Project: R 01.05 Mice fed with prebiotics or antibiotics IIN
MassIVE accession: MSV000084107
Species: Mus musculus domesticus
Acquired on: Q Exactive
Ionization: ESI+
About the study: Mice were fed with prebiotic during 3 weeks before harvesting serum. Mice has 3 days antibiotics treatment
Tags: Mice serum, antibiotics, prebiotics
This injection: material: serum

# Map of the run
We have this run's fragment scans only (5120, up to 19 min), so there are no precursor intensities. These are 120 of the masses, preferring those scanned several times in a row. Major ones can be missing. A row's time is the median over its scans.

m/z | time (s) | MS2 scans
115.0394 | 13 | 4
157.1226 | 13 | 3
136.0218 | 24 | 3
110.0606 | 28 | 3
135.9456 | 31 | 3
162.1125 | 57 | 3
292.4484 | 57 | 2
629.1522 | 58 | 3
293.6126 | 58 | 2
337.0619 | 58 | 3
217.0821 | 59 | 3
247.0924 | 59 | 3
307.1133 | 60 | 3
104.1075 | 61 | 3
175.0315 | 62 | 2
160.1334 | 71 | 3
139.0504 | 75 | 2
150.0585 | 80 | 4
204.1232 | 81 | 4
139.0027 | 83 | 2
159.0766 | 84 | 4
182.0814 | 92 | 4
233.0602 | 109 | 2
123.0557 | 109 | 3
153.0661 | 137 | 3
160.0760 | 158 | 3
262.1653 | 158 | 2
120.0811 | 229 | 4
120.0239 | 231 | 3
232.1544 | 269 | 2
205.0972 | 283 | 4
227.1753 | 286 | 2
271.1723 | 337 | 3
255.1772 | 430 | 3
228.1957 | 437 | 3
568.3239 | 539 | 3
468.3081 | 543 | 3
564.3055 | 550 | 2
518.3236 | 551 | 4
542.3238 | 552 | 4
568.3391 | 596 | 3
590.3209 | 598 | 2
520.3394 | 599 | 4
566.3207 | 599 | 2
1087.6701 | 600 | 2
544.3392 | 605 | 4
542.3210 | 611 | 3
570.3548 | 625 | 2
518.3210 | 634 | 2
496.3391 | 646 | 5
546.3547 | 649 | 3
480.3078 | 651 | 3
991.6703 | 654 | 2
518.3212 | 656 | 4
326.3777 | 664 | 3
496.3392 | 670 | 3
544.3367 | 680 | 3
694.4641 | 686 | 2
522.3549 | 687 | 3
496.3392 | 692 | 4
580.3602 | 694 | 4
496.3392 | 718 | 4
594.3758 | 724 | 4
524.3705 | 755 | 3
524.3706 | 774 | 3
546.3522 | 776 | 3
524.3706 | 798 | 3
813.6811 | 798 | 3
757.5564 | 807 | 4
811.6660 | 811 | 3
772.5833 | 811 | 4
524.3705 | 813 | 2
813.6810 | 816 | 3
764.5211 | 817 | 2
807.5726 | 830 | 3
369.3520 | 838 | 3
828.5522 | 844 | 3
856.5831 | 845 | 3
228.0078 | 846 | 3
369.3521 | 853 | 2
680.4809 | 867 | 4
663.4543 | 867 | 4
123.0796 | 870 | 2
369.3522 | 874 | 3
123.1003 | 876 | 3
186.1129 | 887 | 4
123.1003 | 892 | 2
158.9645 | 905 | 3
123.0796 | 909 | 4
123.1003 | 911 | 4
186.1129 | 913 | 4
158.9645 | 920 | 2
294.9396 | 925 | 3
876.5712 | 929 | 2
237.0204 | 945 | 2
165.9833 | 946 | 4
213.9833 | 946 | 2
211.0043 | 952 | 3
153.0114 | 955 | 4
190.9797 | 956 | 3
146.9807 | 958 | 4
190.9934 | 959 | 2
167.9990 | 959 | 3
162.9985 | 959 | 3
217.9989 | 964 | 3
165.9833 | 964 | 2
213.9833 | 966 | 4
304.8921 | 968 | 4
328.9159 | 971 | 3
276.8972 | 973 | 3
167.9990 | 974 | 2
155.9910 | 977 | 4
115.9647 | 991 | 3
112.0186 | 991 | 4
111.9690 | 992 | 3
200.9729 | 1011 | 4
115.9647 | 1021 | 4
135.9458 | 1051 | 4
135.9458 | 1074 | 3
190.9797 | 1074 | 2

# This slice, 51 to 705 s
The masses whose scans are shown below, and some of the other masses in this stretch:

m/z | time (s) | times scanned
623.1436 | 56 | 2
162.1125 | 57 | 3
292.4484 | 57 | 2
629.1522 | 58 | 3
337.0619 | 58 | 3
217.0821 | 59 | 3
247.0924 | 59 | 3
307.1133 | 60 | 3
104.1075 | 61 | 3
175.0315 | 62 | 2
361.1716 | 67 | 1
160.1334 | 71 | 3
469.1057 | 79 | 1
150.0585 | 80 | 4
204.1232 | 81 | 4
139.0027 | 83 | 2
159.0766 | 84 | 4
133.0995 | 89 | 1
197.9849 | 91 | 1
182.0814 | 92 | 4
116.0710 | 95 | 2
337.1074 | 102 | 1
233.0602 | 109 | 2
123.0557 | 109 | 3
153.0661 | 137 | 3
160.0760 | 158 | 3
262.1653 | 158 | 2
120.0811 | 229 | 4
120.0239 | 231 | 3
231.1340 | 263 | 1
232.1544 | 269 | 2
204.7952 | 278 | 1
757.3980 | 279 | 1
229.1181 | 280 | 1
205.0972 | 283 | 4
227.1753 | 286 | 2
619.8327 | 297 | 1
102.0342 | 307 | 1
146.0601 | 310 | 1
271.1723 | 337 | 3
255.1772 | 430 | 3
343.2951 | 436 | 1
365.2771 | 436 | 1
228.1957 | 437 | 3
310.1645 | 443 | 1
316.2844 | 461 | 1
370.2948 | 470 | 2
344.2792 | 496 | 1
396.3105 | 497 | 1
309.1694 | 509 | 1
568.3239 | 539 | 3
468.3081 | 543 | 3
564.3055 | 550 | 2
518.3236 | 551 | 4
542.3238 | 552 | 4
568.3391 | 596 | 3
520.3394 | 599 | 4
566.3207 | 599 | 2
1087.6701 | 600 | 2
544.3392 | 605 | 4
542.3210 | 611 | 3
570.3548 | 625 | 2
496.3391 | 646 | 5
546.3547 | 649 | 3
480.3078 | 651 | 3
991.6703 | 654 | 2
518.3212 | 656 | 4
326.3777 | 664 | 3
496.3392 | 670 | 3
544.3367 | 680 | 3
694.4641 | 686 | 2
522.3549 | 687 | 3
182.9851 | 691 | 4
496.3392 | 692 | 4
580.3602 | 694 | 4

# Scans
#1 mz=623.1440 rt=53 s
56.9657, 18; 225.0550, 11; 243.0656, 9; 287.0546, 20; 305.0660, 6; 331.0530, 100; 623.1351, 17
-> Ion formula probably C20H32KN4O16+. This ion alone may not settle the call. Estimated probability 0.53.

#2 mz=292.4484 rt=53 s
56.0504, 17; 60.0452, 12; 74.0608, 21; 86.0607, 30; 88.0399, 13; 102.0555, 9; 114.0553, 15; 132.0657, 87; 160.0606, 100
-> By mass alone: 88.0399 C3H6NO2+, 86.0607 C4H8NO+, 74.0608 C3H8NO+, 60.0452 C2H6NO+, 56.0504 C3H6N+. Formula: undetermined. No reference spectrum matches.

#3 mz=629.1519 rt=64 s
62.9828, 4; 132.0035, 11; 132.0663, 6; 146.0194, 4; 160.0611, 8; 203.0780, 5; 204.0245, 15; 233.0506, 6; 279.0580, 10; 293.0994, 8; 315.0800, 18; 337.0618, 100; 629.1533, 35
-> By mass alone: 160.0611 C6H10NO4+, 132.0663 C5H10NO3+. Formula: undetermined. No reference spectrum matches.

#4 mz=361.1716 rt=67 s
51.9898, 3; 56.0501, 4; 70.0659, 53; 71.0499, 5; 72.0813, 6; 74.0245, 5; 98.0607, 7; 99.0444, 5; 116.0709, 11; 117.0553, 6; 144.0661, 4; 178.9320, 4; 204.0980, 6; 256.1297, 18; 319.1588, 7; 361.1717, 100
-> Ion C14H25N4O7+, likely [M+H]+ of C14H24N4O7; structure open. Estimated probability 0.84.
Candidates for C14H24N4O7 [M+H]+, with the chance of each: CC(=O)NC(CCCN=C1NC(=O)C(CC(O)C(O)CO)N1)C(=O)O (in silico) 0.20; not listed 0.80
Peak assignments: 56.0501: C3H6N+; 70.0659: C4H8N+; 71.0499: C4H7O+; 72.0813: C4H10N+; 74.0245: C2H4NO2+; 98.0607: C5H8NO+; 99.0444: C5H7O2+; 116.0709: C5H10NO2+; 117.0553: C5H9O3+; 144.0661: C6H10NO3+; 204.0980: C7H14N3O4+; 256.1297: C11H18N3O4+; 361.1717: C14H25N4O7+ precursor

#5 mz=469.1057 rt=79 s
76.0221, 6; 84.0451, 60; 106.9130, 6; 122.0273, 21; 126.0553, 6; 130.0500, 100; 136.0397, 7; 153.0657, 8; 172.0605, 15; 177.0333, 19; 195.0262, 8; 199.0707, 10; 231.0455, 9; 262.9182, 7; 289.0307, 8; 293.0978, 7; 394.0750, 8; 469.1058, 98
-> By mass alone: 130.0500 C5H8NO3+, 126.0553 C6H8NO2+, 84.0451 C4H6NO+. Often a marker: 84.0451 (glutamate or glutamine fragment); isomers are possible. Candidate ion formulas, none certain: C23H21N2O7S+, score 0.46. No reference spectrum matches.

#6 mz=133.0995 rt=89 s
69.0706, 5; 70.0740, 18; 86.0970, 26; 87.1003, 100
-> By mass alone: 86.0970 C5H12N+, 69.0706 C5H9+. Often a marker: 86.0970 (leucine or isoleucine immonium); isomers are possible. Formula: undetermined. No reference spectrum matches.

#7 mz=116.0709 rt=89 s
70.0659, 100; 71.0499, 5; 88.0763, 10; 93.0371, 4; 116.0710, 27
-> [M+H]+ of C5H9NO2, probably Proline, O=C(O)C1CCCN1. Estimated probability 0.72.
Candidates for C5H9NO2 [M+H]+, with the chance of each: Proline, O=C(O)C1CCCN1 0.72; not listed 0.28
Peak assignments: 70.0659: C4H8N+ pyrrolinium (proline/pyrrolidine immonium); 71.0499: C4H7O+; 88.0763: C4H10NO+; 116.0710: C5H10NO2+ precursor

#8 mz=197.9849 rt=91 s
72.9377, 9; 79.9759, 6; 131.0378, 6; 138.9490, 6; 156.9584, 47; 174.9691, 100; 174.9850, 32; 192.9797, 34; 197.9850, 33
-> Reads as inorganic or metal-containing ion. Estimated probability 0.80.

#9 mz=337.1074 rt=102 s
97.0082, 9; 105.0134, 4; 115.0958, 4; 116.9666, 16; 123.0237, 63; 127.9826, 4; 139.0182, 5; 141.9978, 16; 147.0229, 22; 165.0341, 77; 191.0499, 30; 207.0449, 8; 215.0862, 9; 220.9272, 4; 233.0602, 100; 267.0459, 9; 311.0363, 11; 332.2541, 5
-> Neutral losses: C6H10O4 to 191.0499. Candidate ion formulas, none certain: C20H17O5+, score 0.84. Assuming C20H17O5+: fragment formulas: 233.0602 C16H9O2+, 215.0862 C17H11+. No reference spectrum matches.

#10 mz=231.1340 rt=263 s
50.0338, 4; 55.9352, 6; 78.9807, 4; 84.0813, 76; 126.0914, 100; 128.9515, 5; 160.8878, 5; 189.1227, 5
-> [M+H]+ of C10H18N2O4, probably N,N'-Diacetyl-lysine, CC(=O)NCCCCC(NC(C)=O)C(=O)O. Estimated probability 0.77. Class: Carboxylic acids and derivatives.
Candidates for C10H18N2O4 [M+H]+, with the chance of each: N,N'-Diacetyl-lysine, CC(=O)NCCCCC(NC(C)=O)C(=O)O 0.77; not listed 0.23
Peak assignments: 84.0813: C5H10N+; 126.0914: C7H12NO+

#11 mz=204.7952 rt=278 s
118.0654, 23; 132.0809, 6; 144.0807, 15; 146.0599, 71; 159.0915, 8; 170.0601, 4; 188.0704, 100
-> Formula: undetermined. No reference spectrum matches.

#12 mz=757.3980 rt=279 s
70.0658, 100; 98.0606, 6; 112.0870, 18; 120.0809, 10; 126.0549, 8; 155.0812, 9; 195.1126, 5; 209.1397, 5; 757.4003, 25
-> [M+H]+ of C35H52N10O9; a weak lead is [des-Phe(8), des-Arg(9)]-bradykinin, N=C(N)NCCCC(N)C(=O)N1CCCC1C(=O)N1CCCC1C(=O)NCC(=O)NC(Cc1ccccc1)C(=O)NC(CO)C(=O)N1CCCC1C(=O)O or something close to it. Estimated probability 0.61. Class: Polypeptides.
Peak assignments: 70.0658: C4H8N+; 98.0606: C5H8NO+; 112.0870: C5H10N3+; 120.0809: C8H10N+; 126.0549: C6H8NO2+; 155.0812: C7H11N2O2+; 757.4003: C35H53N10O9+ precursor

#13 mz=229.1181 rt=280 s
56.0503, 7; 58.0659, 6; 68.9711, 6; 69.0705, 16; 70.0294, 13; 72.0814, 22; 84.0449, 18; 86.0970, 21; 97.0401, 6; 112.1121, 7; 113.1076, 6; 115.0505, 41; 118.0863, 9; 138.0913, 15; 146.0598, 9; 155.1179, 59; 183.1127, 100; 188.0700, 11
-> Ion C10H17N2O4+, likely [M+H]+ of C10H16N2O4; structure open. Estimated probability 0.81. Class: Carboxylic acids and derivatives.
Peak assignments: 56.0503: C3H6N+; 58.0659: C3H8N+; 69.0705: C5H9+; 70.0294: C3H4NO+; 72.0814: C4H10N+; 84.0449: C4H6NO+; 86.0970: C5H12N+; 97.0401: C4H5N2O+; 112.1121: C7H14N+; 113.1076: C6H13N2+; 115.0505: C4H7N2O2+; 118.0863: C5H12NO2+; 138.0913: C8H12NO+; 146.0598: C9H8NO+; 155.1179: C8H15N2O+; 183.1127: C9H15N2O2+

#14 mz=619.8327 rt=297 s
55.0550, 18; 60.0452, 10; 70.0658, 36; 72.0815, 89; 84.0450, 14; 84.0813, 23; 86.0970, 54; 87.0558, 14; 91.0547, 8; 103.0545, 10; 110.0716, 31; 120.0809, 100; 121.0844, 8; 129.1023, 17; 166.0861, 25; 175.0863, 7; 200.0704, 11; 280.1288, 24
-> By mass alone: 120.0809 C8H10N+, 110.0716 C5H8N3+, 103.0545 C8H7+, 91.0547 C7H7+, 87.0558 C3H7N2O+, 86.0970 C5H12N+, 84.0813 C5H10N+, 84.0450 C4H6NO+, 72.0815 C4H10N+, 70.0658 C4H8N+, 60.0452 C2H6NO+, 55.0550 C4H7+. Often a marker: 120.0809 (phenylalanine immonium), 110.0716 (histidine immonium), 86.0970 (leucine or isoleucine immonium); isomers are possible. Formula: undetermined. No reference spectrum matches.

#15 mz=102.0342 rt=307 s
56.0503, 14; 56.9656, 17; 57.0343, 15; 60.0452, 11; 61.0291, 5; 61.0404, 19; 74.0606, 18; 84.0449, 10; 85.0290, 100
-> Formula: undetermined. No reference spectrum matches.

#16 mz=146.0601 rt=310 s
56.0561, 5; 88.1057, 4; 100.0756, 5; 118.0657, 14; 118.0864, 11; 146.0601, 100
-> Ion formula C9H8NO+; adduct and structure open.

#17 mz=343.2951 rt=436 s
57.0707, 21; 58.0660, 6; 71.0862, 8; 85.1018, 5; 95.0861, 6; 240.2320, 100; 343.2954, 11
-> Putatively Lauramidopropyl betaine (C19H38N2O3, [M+H]+): CCCCCCCCCCCC(=O)NCCC[N+](C)(C)CC(=O)[O-] Chain, branch and double-bond positions are not determined.
Peak assignments: 57.0707: C4H9+; 58.0660: C3H8N+; 71.0862: C5H11+; 85.1018: C6H13+; 95.0861: C7H11+; 343.2954: C19H39N2O3+ precursor

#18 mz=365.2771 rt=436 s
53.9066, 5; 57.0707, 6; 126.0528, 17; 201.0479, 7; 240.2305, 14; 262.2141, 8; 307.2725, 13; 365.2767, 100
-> Comes out with scan 17, and the two masses fit one molecule, C19H38N2O3, as [M+H]+ there and [M+Na]+ here. [M+Na]+ of C19H38N2O3: Lauramidopropyl betaine, CCCCCCCCCCCC(=O)NCCC[N+](C)(C)CC(=O)[O-], or an isomer much like it. Estimated probability 0.91. Class: Carboxylic acids and derivatives.
Peak assignments: 57.0707: C4H9+; 126.0528: C4H9NNaO2+; 262.2141: C15H29NNaO+; 307.2725: C17H36N2NaO+; 365.2767: C19H38N2NaO3+ precursor

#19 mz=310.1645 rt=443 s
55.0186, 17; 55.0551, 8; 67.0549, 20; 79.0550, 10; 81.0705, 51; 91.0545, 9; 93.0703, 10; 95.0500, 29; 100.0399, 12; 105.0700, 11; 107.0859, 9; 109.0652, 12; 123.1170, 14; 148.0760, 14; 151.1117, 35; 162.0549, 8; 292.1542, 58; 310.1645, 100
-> Ion formula C16H24NO5+; adduct and structure open. Estimated probability 0.99.
Peak assignments: 55.0186: C3H3O+; 55.0551: C4H7+; 67.0549: C5H7+; 79.0550: C6H7+; 81.0705: C6H9+; 91.0545: C7H7+; 93.0703: C7H9+; 95.0500: C6H7O+; 100.0399: C4H6NO2+; 105.0700: C8H9+; 107.0859: C8H11+; 109.0652: C7H9O+; 123.1170: C9H15+; 148.0760: C9H10NO+; 151.1117: C10H15O+; 162.0549: C9H8NO2+; 292.1542: C16H22NO4+; 310.1645: C16H24NO5+ precursor

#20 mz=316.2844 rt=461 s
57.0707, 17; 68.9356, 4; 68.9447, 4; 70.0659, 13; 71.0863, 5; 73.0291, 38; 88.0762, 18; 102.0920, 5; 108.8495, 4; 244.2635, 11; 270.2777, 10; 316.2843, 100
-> Ion formula C18H38NO3+; adduct and structure open. Estimated probability 0.99.
Peak assignments: 57.0707: C4H9+; 70.0659: C4H8N+; 71.0863: C5H11+; 73.0291: C3H5O2+; 88.0762: C4H10NO+; 102.0920: C5H12NO+; 244.2635: C15H34NO+; 316.2843: C18H38NO3+ precursor

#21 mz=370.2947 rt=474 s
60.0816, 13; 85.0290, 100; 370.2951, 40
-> Fragments are those of a acylcarnitine. Mass fits CAR 14:1, C21H39NO4, as [M+H]+.
Peak assignments: 60.0816: C3H10N+; 85.0290: C4H5O2+; 370.2951: C21H40NO4+ precursor

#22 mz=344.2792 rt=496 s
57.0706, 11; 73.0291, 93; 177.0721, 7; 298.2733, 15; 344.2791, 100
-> Ion formula C19H38NO4+; adduct and structure open. Estimated probability 0.97.
Peak assignments: 57.0706: C4H9+; 73.0291: C3H5O2+; 344.2791: C19H38NO4+ precursor

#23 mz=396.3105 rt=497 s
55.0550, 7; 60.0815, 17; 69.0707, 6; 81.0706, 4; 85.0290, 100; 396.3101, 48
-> Ion formula C23H42NO4+; adduct and structure open. Estimated probability 1.00. Class: Fatty Acyls.
Peak assignments: 55.0550: C4H7+; 60.0815: C3H10N+; 69.0707: C5H9+; 81.0706: C6H9+; 85.0290: C4H5O2+; 396.3101: C23H42NO4+ precursor

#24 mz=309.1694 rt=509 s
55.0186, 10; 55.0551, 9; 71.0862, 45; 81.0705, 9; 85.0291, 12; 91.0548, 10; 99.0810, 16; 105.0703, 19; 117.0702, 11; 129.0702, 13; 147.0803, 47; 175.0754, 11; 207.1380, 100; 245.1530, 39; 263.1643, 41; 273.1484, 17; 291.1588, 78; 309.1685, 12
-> Ion formula C17H25O5+; adduct and structure open. Estimated probability 1.00.
Peak assignments: 55.0186: C3H3O+; 55.0551: C4H7+; 71.0862: C5H11+; 81.0705: C6H9+; 85.0291: C4H5O2+; 91.0548: C7H7+; 99.0810: C6H11O+; 105.0703: C8H9+; 117.0702: C9H9+; 129.0702: C10H9+; 147.0803: C10H11O+; 175.0754: C11H11O2+; 207.1380: C13H19O2+; 263.1643: C16H23O3+; 273.1484: C17H21O3+; 309.1685: C17H25O5+ precursor

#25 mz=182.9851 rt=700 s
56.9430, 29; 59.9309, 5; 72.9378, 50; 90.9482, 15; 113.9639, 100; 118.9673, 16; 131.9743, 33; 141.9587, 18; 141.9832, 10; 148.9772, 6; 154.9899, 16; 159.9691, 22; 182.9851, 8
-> Reads as inorganic or metal-containing ion. Estimated probability 0.80.

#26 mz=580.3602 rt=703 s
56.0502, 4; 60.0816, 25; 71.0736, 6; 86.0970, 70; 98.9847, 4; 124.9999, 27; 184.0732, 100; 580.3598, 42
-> Ion C28H55NO9P+, likely [M+H]+ of C28H54NO9P; structure open. Estimated probability 0.78. Class: Glycerophospholipids.
Peak assignments: 56.0502: C3H6N+; 60.0816: C3H10N+; 86.0970: C5H12N+; 98.9847: H4O4P+; 124.9999: C2H6O4P+; 184.0732: C5H15NO4P+; 580.3598: C28H55NO9P+ precursor

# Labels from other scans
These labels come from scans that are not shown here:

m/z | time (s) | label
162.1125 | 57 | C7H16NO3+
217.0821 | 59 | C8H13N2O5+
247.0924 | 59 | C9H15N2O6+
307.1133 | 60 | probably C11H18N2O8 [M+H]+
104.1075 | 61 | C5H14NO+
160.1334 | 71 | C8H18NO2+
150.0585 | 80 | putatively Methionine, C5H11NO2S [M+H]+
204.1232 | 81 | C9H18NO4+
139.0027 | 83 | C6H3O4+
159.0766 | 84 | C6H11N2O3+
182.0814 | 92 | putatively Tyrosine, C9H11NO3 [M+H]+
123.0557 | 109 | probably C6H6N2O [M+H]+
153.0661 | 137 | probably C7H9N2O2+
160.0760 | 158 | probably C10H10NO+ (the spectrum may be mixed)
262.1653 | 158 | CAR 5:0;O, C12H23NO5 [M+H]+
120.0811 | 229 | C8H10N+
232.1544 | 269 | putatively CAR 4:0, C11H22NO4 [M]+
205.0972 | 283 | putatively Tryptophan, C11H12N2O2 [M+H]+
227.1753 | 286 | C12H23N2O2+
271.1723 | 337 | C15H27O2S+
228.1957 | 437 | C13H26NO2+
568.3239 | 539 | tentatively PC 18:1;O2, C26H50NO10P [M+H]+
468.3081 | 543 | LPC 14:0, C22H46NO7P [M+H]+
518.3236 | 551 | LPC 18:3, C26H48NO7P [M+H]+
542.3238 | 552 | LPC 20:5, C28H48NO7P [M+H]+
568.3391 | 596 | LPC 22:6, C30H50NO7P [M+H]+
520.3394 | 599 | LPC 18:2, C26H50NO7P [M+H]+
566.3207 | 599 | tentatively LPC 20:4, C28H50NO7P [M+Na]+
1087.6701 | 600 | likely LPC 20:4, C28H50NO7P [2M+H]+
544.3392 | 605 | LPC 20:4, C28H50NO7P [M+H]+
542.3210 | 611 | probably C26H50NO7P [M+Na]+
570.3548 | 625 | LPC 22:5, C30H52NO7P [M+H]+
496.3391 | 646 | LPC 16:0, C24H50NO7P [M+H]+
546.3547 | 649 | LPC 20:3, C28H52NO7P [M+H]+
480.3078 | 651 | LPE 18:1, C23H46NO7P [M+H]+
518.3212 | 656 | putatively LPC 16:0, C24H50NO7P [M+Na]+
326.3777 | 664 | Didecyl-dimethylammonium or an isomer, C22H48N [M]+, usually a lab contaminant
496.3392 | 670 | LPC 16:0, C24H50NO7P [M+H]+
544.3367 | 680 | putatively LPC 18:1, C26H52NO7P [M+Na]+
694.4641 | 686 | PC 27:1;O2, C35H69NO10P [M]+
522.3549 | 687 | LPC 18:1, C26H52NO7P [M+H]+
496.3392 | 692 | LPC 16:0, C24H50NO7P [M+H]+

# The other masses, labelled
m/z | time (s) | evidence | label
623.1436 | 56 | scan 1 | tentatively C20H32KN4O16+
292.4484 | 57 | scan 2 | no label
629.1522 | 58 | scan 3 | no label
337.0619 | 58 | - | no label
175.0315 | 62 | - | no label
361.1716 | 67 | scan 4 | probably C14H24N4O7 [M+H]+
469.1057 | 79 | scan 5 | no label
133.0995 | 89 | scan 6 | no label
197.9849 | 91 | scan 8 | probably an inorganic or metal-containing ion
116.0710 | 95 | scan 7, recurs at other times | likely Proline, C5H9NO2 [M+H]+ (perhaps background, or a peak's tail)
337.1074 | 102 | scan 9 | no label
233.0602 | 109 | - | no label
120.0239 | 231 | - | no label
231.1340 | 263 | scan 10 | likely N,N'-Diacetyl-lysine, C10H18N2O4 [M+H]+
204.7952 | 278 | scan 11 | no label
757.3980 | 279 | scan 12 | tentatively [des-Phe(8), des-Arg(9)]-bradykinin or an isomer, C35H52N10O9 [M+H]+
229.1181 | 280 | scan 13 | probably C10H16N2O4 [M+H]+
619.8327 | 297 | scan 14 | no label
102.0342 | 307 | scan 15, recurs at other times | no label (perhaps background, or a peak's tail)
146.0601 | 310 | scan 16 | probably C9H8NO+
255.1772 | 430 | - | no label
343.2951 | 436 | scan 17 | putatively Lauramidopropyl betaine or an isomer, C19H38N2O3 [M+H]+, usually a lab contaminant
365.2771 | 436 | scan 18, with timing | probably [M+Na]+ of the molecule that gives 343.2951 (putatively Lauramidopropyl betaine or an isomer), usually a lab contaminant
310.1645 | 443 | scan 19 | C16H24NO5+
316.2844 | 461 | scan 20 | C18H38NO3+
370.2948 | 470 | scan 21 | CAR 14:1, C21H39NO4 [M+H]+
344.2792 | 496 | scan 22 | C19H38NO4+
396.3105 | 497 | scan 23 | C23H42NO4+
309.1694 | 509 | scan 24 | C17H25O5+
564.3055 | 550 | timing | probably [M+Na]+ of the molecule that gives 542.3238 (LPC 20:5)
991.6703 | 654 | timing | probably [2M+H]+ of the molecule that gives 518.3212 (putatively LPC 16:0)
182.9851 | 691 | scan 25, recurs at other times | probably an inorganic or metal-containing ion (perhaps background, or a peak's tail)
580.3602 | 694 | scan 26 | probably C28H54NO9P [M+H]+

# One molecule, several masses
- At 436 s, 2 masses probably come from one molecule, putatively Lauramidopropyl betaine or an isomer (C19H38N2O3), usually a lab contaminant: 343.2951 [M+H]+ and 365.2771 [M+Na]+.
- At 552 s, 2 masses probably come from one molecule, LPC 20:5 (C28H48NO7P): 542.3238 [M+H]+ and 564.3055 [M+Na]+.
- At 656 s, 2 masses probably come from one molecule, putatively LPC 16:0 (C24H50NO7P): 518.3212 [M+Na]+ and 991.6703 [2M+H]+.